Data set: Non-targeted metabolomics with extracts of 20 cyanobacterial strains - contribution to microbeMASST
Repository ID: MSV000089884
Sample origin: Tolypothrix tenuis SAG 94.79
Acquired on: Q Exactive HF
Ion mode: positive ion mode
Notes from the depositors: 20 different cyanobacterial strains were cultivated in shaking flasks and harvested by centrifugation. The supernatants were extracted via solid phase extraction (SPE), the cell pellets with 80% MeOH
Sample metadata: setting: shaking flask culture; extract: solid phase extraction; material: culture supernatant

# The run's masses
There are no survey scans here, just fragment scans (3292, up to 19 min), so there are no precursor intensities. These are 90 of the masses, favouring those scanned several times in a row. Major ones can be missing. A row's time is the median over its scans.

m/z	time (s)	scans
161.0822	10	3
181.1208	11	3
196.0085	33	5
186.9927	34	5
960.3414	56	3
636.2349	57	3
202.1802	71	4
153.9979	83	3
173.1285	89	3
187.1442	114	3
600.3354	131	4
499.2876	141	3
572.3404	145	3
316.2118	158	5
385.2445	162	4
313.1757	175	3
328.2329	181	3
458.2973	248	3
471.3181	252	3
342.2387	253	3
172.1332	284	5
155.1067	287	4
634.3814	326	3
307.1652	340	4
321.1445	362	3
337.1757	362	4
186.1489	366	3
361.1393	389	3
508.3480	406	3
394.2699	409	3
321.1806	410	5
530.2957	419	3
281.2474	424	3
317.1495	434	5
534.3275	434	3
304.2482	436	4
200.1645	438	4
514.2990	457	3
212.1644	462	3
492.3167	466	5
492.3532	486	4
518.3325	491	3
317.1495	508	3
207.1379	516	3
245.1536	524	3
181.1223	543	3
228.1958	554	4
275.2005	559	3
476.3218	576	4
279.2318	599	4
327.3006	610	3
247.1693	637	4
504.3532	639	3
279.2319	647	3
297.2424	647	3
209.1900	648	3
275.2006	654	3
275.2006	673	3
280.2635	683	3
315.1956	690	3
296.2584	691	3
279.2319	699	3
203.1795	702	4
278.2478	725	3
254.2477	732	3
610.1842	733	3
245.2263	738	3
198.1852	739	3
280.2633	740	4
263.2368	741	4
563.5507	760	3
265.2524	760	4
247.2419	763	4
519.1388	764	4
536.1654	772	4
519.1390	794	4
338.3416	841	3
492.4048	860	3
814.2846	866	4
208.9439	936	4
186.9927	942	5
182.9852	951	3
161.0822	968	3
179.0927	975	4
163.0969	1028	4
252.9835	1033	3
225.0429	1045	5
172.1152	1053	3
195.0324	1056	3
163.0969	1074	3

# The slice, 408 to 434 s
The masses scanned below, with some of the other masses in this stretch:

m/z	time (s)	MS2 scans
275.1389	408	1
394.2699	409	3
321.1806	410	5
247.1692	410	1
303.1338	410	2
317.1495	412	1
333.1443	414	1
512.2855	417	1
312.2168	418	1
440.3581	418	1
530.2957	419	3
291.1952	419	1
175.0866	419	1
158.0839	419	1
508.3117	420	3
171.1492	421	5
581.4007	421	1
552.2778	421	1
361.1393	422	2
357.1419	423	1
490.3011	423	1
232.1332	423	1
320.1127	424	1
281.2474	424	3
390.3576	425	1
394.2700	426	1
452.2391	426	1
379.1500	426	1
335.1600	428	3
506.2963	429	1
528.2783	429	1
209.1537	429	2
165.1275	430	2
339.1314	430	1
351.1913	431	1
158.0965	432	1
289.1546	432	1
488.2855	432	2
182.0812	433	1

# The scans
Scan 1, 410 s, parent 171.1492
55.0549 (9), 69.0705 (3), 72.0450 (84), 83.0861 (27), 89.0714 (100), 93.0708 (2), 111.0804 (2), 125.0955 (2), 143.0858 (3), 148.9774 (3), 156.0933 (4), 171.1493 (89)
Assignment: Likely formula C9H18N2O ([M+H]+, ion C9H19N2O+).
Ranked candidates for C9H18N2O [M+H]+:
3-Cyclohexyl-1,1-dimethylurea, CN(C)C(=O)NC1CCCCC1, p=0.28
none of these, p=0.72

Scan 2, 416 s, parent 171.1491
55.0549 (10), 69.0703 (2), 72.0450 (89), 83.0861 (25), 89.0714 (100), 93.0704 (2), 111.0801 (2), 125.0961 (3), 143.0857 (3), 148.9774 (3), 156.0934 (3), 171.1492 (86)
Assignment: Likely formula C9H18N2O ([M+H]+, ion C9H19N2O+).
Ranked candidates for C9H18N2O [M+H]+:
3-Cyclohexyl-1,1-dimethylurea, CN(C)C(=O)NC1CCCCC1, p=0.28
none of these, p=0.72

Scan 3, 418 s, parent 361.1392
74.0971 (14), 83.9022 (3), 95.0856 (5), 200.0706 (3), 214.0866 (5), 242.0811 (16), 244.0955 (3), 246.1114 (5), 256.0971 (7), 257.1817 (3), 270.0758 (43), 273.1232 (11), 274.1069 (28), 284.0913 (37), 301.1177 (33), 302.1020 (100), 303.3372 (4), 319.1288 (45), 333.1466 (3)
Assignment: Composition C18H21N2O6+; not identified further.

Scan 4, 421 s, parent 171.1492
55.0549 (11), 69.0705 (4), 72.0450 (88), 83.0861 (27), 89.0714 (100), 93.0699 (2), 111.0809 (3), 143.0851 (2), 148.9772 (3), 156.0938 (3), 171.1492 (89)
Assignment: Likely formula C9H18N2O ([M+H]+, ion C9H19N2O+).
Ranked candidates for C9H18N2O [M+H]+:
3-Cyclohexyl-1,1-dimethylurea, CN(C)C(=O)NC1CCCCC1, p=0.28
none of these, p=0.72

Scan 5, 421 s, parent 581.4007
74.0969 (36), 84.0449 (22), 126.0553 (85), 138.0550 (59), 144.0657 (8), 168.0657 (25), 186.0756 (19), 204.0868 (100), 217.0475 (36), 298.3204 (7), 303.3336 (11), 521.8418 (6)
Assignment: By mass alone: 168.0657 C8H10NO3+, 138.0550 C7H8NO2+, 126.0553 C6H8NO2+, 84.0449 C4H6NO+, 74.0969 C4H12N+. Possible markers: 84.0449 (glutamate or glutamine fragment). No confident formula. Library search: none.

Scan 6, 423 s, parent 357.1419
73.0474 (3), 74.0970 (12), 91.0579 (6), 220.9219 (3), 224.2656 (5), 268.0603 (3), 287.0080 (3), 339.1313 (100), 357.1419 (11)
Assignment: Precursor loses H2O to 339.1313. Best ion formula, uncertain: C17H22N2NaO5+. Another ion of the same compound would help confirm this.

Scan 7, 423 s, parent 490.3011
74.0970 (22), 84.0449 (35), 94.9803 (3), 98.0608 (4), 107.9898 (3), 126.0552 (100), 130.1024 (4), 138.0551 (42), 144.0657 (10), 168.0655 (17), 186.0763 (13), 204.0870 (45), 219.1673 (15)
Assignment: By mass alone: 168.0655 C8H10NO3+, 138.0551 C7H8NO2+, 126.0552 C6H8NO2+, 84.0449 C4H6NO+, 74.0970 C4H12N+. Possible markers: 84.0449 (glutamate or glutamine fragment). No confident formula. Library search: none.

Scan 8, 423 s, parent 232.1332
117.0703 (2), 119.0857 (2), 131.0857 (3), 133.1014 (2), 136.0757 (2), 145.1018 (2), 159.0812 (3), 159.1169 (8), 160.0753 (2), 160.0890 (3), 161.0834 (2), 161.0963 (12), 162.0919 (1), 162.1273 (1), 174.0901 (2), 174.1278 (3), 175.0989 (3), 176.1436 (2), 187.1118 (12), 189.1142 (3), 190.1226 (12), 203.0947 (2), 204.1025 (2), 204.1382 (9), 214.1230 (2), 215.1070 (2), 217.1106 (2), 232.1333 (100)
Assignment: Composition C14H18NO2+; not identified further.

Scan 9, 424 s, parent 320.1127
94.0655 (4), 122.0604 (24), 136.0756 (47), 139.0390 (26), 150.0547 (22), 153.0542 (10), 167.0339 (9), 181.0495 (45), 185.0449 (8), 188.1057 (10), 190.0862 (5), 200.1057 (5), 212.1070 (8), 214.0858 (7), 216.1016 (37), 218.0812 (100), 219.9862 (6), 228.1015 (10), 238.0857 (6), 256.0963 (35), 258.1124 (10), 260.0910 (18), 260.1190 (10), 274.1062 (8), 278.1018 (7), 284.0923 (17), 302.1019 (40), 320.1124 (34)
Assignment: Precursor loses H2O to 302.1019, 2 H2O to 284.0923, C2H4O2 to 260.0910, CH2O2 + H2O to 256.0963. Likely formula C16H17NO6 ([M+H]+, ion C16H18NO6+).

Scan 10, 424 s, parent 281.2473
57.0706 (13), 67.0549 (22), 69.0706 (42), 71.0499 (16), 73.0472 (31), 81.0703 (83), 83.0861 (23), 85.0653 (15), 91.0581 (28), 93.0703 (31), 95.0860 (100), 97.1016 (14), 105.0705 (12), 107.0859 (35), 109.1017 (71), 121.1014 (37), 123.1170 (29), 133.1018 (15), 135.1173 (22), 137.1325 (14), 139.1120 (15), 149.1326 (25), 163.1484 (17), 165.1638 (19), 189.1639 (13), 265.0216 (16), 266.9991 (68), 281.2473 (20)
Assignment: Composition C18H33O2+; not identified further.

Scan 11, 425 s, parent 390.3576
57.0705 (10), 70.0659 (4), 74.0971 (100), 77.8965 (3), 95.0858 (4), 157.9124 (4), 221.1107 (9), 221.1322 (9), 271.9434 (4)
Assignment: Best ion formula, uncertain: C22H48NO4+.

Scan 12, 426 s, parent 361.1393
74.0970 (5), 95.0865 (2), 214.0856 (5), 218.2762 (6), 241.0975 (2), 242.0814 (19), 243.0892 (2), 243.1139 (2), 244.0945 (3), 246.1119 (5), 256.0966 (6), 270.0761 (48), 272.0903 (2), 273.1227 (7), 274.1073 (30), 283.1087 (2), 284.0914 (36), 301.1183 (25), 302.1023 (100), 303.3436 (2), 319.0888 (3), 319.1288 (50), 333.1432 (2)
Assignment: Composition C18H21N2O6+; not identified further.

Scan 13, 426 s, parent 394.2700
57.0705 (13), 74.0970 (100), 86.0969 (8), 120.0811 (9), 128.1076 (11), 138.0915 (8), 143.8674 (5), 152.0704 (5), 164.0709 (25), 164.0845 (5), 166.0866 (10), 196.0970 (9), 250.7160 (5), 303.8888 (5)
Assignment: Ion C21H36N3O4+; neutral C21H35N3O4, RDBE 6; structure open.

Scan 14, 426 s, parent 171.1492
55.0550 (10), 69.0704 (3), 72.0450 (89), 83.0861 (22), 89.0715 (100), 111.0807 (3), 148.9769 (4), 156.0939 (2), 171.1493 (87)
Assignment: Likely formula C9H18N2O ([M+H]+, ion C9H19N2O+).
Ranked candidates for C9H18N2O [M+H]+:
3-Cyclohexyl-1,1-dimethylurea, CN(C)C(=O)NC1CCCCC1, p=0.28
none of these, p=0.72

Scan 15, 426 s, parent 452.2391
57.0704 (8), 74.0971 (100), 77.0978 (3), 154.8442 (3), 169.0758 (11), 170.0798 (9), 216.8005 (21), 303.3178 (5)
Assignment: By mass alone: 74.0971 C4H12N+, 57.0704 C4H9+. No confident formula. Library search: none.

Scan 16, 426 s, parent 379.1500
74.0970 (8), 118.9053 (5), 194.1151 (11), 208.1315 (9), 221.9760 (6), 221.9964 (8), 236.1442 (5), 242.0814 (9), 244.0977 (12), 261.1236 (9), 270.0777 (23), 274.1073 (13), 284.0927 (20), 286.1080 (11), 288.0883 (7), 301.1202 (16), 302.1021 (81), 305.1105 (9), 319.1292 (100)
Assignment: Precursor loses C2H4O2 to 319.1292. Best ion formula, uncertain: C18H23N2O7+.

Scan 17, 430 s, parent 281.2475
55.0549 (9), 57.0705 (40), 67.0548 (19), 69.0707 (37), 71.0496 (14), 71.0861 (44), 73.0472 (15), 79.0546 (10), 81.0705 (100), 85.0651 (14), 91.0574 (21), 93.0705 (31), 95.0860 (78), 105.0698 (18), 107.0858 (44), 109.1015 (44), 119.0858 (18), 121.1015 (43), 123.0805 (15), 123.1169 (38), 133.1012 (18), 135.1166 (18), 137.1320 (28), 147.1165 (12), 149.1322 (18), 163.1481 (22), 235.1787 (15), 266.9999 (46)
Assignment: Composition C18H33O2+; not identified further.

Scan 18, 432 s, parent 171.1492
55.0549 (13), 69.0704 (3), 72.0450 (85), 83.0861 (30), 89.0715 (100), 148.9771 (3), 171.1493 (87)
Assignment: Likely formula C9H18N2O ([M+H]+, ion C9H19N2O+).
Ranked candidates for C9H18N2O [M+H]+:
3-Cyclohexyl-1,1-dimethylurea, CN(C)C(=O)NC1CCCCC1, p=0.28
none of these, p=0.72

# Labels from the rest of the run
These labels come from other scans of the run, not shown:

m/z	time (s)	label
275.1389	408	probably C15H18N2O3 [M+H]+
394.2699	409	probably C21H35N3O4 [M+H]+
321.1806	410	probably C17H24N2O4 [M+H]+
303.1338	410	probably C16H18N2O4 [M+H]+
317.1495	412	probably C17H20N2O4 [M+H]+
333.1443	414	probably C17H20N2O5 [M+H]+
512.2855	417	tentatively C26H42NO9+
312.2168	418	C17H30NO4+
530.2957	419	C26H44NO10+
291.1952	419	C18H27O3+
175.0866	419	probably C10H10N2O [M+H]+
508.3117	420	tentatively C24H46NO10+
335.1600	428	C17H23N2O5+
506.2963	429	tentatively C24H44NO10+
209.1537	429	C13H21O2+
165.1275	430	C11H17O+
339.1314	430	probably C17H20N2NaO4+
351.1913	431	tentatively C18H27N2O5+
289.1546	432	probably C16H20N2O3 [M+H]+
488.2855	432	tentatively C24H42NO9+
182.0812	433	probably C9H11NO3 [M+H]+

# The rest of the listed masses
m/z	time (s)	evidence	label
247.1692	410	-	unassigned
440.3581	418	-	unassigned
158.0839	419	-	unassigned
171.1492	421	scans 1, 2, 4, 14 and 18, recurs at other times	probably C9H18N2O [M+H]+ (perhaps background, or a peak's tail)
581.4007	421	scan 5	unassigned
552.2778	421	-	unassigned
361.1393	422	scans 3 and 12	C18H21N2O6+
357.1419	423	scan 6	tentatively C17H22N2NaO5+
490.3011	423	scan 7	unassigned
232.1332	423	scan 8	C14H18NO2+
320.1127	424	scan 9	probably C16H17NO6 [M+H]+
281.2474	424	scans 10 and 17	C18H33O2+
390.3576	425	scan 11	tentatively C22H48NO4+
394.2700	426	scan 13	C21H36N3O4+
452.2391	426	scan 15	unassigned
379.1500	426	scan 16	tentatively C18H23N2O7+
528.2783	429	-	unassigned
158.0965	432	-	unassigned